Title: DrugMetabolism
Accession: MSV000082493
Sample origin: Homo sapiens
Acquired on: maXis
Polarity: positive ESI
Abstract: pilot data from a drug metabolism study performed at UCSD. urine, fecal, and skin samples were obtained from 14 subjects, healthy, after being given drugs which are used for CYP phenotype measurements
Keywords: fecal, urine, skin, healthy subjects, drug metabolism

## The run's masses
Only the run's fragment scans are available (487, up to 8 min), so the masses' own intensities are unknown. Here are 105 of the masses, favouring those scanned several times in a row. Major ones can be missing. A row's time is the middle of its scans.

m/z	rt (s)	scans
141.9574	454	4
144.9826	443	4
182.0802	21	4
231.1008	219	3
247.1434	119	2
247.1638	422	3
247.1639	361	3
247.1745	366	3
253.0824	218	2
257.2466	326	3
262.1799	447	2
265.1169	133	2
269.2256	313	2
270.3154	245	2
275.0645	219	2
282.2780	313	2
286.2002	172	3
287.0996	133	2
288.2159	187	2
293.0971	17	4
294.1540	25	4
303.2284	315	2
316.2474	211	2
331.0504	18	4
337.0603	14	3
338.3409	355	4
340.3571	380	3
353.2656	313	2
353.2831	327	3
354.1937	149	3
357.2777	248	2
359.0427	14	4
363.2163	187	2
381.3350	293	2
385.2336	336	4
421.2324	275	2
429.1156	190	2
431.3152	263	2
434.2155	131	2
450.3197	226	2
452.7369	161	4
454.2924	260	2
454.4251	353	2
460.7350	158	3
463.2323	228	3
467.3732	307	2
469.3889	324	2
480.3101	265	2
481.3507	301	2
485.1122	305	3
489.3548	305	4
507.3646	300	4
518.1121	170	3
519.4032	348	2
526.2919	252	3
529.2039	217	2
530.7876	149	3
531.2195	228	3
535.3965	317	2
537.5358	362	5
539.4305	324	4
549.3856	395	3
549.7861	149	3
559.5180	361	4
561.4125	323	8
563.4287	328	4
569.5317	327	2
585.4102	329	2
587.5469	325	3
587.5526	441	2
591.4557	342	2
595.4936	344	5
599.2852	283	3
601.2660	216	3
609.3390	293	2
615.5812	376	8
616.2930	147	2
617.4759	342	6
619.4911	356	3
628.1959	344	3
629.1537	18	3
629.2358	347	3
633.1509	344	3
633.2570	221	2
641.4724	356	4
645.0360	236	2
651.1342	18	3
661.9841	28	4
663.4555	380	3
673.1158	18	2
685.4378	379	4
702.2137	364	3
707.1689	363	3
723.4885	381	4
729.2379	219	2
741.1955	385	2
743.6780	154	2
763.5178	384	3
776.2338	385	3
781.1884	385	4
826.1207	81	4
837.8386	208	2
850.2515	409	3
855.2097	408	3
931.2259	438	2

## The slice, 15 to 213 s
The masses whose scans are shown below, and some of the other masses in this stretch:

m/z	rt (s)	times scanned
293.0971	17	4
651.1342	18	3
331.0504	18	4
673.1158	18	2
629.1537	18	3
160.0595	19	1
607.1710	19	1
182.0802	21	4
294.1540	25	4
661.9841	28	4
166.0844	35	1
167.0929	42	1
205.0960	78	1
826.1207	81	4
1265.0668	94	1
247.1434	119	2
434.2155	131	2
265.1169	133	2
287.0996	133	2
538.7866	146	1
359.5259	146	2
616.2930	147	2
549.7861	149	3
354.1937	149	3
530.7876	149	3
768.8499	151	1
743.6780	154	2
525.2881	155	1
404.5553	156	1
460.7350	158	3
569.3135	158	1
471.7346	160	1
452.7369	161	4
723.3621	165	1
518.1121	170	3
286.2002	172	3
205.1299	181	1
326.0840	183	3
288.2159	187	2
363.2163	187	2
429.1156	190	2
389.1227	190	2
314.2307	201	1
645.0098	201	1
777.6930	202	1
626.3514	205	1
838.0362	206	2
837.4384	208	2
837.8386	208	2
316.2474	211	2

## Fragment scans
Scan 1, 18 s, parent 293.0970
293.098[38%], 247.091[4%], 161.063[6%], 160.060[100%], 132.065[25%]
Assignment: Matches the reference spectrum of EDTA. Formula C10H16N2O8, ion [M+H]+, structure O=C(O)CN(CCN(CC(=O)O)CC(=O)O)CC(=O)O.
Peak assignments:
- 132.065 C5H10NO3+
- 160.060 C6H10NO4+ (piece *CCN(CC(=O)O)CC(=O)O)
- 247.091 C9H15N2O6+ (loss of CH2O2)
- 293.098 C10H17N2O8+ (precursor)

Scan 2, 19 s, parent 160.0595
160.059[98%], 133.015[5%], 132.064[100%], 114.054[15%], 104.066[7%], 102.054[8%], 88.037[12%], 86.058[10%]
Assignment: Ion formula probably C6H10NO4+. This scan alone may not settle the call. Confidence 0.83.
Peak assignments:
- 86.058 C4H8NO+ (loss of C2H2O3)
- 88.037 C3H6NO2+ (loss of C3H4O2)
- 102.054 C4H8NO2+ (loss of C2H2O2)
- 114.054 C5H8NO2+ (loss of CH2O2)
- 132.064 C5H10NO3+ (loss of CO)
- 160.059 C6H10NO4+ (precursor)
Candidates, with the chance of each:
- 2-(2-oxomorpholin-4-yl)acetic acid, O=C(O)CN1CCOC(=O)C1 as [M+H]+, p=0.08
- N-(2-hydroxyethyl)iminodiacetic acid, O=C(O)CN(CCO)CC(=O)O as [M+H-H2O]+, p=0.05
- something else, p=0.87

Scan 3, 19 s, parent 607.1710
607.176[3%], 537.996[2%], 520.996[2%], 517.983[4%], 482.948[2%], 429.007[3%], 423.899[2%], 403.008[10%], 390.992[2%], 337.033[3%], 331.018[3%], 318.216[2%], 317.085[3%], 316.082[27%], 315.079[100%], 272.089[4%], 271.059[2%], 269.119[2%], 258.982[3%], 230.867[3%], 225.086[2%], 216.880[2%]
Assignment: Comes out with scan 1, and the two masses fit one molecule, C10H16N2O8, as [M+H]+ there and [2M+Na]+ here. Likely EDTA, O=C(O)CN(CCN(CC(=O)O)CC(=O)O)CC(=O)O (C10H16N2O8, [2M+Na]+). Confidence 0.88. Likely class: Carboxylic acids and derivatives. Another ion of the same compound would help confirm this.

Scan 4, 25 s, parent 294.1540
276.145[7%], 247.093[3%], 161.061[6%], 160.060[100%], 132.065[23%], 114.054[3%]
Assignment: Likely formula C12H23NO7 ([M+H]+, ion C12H24NO7+). Confidence 0.77. Likely class: Carboxylic acids and derivatives.
Peak assignments:
- 132.065 C5H10NO3+
- 160.060 C6H10NO4+
- 276.145 C12H22NO6+ (loss of H2O)

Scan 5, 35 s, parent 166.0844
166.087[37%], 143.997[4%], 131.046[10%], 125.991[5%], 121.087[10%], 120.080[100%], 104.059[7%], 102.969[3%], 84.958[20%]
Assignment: [M+H]+ of C9H11NO2; best candidate, uncertain: Phenylalanine, NC(Cc1ccccc1)C(=O)O. This scan alone may not settle the call. Confidence 0.61.
Peak assignments:
- 120.080 C8H10N+ (loss of CH2O2)
- 166.087 C9H12NO2+ (precursor)
Candidates for C9H11NO2 [M+H]+, with the chance of each:
- Phenylalanine, NC(Cc1ccccc1)C(=O)O, p=0.61
- something else, p=0.39

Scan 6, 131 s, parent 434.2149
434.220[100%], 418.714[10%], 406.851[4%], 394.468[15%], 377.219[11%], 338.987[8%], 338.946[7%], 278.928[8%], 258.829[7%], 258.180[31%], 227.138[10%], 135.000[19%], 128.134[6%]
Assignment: Composition C23H32NO7+; not identified further. This scan alone may not settle the call.

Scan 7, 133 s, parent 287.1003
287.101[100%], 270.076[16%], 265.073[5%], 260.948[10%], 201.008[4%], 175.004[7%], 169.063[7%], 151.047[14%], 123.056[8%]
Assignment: Composition C13H16N2NaO4+; not identified further.

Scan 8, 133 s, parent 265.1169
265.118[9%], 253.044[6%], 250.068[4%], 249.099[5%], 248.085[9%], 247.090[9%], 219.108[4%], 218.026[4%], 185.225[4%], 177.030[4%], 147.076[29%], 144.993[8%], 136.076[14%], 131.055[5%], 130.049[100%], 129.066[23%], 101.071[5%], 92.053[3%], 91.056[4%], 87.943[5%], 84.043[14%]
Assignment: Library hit: Phenylacetylglutamine; C13H16N2O4; [M+H]+; NC(=O)CCC(NC(=O)Cc1ccccc1)C(=O)O.
Peak assignments:
- 84.043 C4H6NO+
- 101.071 C4H9N2O+
- 129.066 C5H9N2O2+
- 130.049 C5H8NO3+ (piece *C(CCC(N)=O)C(=O)O)
- 136.076 C8H10NO+ (piece *NC(=O)Cc1ccccc1)
- 147.076 C5H11N2O3+ (piece *NC(CCC(N)=O)C(=O)O)
- 265.118 C13H17N2O4+ (precursor)

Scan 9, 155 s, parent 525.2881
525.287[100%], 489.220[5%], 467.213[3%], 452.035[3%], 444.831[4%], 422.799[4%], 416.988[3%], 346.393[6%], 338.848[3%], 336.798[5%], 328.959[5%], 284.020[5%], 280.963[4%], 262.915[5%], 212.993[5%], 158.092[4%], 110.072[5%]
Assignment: Ion formula probably C22H46NaO12+. Another ion of the same compound would help confirm this.

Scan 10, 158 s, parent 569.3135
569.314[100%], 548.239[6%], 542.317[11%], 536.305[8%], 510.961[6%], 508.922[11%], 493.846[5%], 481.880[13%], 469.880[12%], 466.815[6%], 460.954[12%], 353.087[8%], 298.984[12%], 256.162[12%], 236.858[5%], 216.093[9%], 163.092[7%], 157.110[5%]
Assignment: Composition C24H50NaO13+; not identified further. Another ion of the same compound would help confirm this.

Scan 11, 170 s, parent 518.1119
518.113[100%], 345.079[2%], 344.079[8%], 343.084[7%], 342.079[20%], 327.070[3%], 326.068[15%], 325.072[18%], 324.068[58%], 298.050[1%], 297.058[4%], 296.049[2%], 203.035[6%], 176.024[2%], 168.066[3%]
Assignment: Tentatively 1-hydroxymidazolam beta-glucuronide, O=C(O)C1OC(OCc2ncc3n2-c2ccc(Cl)cc2C(c2ccccc2F)=NC3)C(O)C(O)C1O or a related isomer (C24H21ClFN3O7, [M+H]+). Confidence 0.66. Likely class: Benzodiazepines.
Peak assignments:
- 342.079 C18H14ClFN3O+
- 518.113 C24H22ClFN3O7+ (precursor)

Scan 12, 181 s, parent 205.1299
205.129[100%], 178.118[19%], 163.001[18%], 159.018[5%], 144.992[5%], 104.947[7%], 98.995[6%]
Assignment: Composition C10H18N2NaO+; not identified further. This scan alone may not settle the call.

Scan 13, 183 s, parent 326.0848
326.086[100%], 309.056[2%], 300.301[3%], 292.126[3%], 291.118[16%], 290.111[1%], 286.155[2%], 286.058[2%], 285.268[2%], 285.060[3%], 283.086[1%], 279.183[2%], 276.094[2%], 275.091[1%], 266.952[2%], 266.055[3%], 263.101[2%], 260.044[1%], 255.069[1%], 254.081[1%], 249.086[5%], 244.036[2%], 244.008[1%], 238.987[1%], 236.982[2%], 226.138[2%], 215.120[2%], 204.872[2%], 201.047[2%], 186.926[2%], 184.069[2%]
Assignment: [M+H]+ of C18H13ClFN3; best candidate, uncertain: Midazolam, Cc1ncc2n1-c1ccc(Cl)cc1C(c1ccccc1F)=NC2.

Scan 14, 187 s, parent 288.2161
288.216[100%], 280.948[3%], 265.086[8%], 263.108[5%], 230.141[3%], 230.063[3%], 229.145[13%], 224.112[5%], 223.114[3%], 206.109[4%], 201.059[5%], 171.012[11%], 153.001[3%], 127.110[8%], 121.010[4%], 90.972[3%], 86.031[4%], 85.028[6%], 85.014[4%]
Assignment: Ion formula probably C15H30NO4+.

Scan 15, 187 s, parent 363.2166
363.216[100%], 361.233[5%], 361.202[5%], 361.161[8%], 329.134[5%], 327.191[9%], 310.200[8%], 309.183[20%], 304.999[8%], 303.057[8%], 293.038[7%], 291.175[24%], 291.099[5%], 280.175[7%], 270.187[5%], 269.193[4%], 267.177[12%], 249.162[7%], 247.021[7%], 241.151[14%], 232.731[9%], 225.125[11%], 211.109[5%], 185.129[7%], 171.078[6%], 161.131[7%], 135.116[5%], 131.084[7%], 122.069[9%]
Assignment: Likely formula C21H30O5 ([M+H]+, ion C21H31O5+).

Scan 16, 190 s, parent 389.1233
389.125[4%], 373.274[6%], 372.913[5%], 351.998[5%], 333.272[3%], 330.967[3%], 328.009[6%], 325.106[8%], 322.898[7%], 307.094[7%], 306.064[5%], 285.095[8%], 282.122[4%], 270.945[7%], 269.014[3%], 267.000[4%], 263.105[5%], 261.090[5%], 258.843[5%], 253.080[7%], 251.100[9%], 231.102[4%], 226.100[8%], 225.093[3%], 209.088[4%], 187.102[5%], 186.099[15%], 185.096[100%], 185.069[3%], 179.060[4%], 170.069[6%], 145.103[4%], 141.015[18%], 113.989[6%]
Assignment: Ion formula probably C20H21O8+. This scan alone may not settle the call. Confidence 0.73.
Peak assignments:
- 185.096 C13H13O+
- 261.090 C18H13O2+
- 263.105 C18H15O2+
- 285.095 C13H17O7+
- 307.094 C19H15O4+
- 325.106 C19H17O5+ (loss of CH2O2 + H2O)
- 389.125 C20H21O8+ (precursor)

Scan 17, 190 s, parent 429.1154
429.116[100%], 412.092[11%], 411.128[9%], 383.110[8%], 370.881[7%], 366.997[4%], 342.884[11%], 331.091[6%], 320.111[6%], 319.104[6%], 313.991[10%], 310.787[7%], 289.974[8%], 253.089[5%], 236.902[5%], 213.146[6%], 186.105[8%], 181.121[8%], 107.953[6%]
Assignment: Composition C20H22NaO9+; not identified further. This scan alone may not settle the call.

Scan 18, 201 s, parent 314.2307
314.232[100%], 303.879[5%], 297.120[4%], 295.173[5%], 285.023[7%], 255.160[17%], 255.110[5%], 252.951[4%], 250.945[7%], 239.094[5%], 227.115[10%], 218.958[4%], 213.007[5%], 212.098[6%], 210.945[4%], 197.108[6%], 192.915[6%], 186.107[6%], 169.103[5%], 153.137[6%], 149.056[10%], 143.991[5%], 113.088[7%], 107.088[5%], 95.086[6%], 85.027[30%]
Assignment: Composition C17H32NO4+; not identified further. This scan alone may not settle the call.

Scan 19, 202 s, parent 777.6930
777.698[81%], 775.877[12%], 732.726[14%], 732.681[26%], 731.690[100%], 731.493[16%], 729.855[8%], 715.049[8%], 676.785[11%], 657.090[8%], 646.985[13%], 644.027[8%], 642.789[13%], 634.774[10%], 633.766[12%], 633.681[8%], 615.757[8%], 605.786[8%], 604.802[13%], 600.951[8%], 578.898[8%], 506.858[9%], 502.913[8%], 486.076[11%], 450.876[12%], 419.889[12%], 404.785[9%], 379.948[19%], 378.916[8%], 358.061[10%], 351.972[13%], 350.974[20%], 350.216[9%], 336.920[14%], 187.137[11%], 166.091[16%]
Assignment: Ion formula probably C47H94NaO6+. This scan alone may not settle the call. Some main peaks are unassigned, so the spectrum may be mixed.

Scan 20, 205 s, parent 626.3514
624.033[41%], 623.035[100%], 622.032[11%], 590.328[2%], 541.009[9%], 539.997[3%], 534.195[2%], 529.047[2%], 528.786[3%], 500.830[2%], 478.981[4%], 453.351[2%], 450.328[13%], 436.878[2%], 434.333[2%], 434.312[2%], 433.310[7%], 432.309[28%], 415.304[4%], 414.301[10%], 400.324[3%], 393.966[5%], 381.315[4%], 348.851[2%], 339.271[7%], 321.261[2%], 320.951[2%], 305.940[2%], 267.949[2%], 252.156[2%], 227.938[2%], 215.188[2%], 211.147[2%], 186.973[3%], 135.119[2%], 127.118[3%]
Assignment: Likely formula C32H51NO11 ([M+H]+, ion C32H52NO11+). Some main peaks are unassigned, so the spectrum may be mixed.

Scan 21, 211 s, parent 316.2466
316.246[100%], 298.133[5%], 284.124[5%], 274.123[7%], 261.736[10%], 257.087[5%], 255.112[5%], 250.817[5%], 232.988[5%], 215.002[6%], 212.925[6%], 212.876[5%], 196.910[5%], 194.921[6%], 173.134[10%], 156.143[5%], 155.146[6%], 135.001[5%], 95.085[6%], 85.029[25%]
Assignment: Composition C17H34NO4+; not identified further. This scan alone may not settle the call.

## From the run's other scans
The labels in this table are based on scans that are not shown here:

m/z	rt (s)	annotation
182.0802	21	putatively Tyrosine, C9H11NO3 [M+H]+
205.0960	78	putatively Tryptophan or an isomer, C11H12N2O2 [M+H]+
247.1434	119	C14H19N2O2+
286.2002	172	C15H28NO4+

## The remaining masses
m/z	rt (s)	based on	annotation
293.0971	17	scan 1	putatively EDTA, C10H16N2O8 [M+H]+, usually a lab contaminant
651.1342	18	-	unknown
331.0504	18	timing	probably [M+K]+ of the molecule that gives 293.0971 (putatively EDTA), usually a lab contaminant
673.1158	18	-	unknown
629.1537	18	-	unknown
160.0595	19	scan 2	tentatively C6H10NO4+
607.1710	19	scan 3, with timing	probably [2M+Na]+ of the molecule that gives 293.0971 (putatively EDTA), usually a lab contaminant
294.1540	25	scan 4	probably C12H23NO7 [M+H]+
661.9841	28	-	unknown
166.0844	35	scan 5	tentatively Phenylalanine, C9H11NO2 [M+H]+
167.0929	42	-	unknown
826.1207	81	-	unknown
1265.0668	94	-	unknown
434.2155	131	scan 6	probably C23H32NO7+
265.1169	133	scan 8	putatively Phenylacetylglutamine, C13H16N2O4 [M+H]+
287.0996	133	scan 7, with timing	probably [M+Na]+ of the molecule that gives 265.1169 (putatively Phenylacetylglutamine)
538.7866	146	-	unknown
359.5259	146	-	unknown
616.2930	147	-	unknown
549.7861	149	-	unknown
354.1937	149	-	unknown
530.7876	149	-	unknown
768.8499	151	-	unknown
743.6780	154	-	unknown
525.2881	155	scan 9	tentatively C22H46NaO12+
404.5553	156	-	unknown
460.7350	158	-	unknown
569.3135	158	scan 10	probably C24H50NaO13+
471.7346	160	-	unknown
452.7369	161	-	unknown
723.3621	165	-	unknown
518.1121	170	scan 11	tentatively 1-hydroxymidazolam beta-glucuronide or an isomer, C24H21ClFN3O7 [M+H]+
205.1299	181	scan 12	probably C10H18N2NaO+
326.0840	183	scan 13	tentatively Midazolam, C18H13ClFN3 [M+H]+
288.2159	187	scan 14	tentatively C15H30NO4+
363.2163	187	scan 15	probably C21H30O5 [M+H]+
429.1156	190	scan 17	probably C20H22NaO9+
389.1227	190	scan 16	tentatively C20H21O8+
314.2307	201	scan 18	probably C17H32NO4+
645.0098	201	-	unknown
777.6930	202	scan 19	tentatively C47H94NaO6+ (the spectrum may be mixed)
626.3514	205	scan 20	probably C32H51NO11 [M+H]+ (the spectrum may be mixed)
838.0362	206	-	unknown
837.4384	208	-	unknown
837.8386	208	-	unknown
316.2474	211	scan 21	probably C17H34NO4+

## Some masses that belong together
- At 17 s, 3 masses probably come from one molecule, putatively EDTA (C10H16N2O8), usually a lab contaminant: 293.0971 [M+H]+, 331.0504 [M+K]+ and 607.1710 [2M+Na]+.
- At 133 s, 2 masses probably come from one molecule, putatively Phenylacetylglutamine (C13H16N2O4): 265.1169 [M+H]+ and 287.0996 [M+Na]+.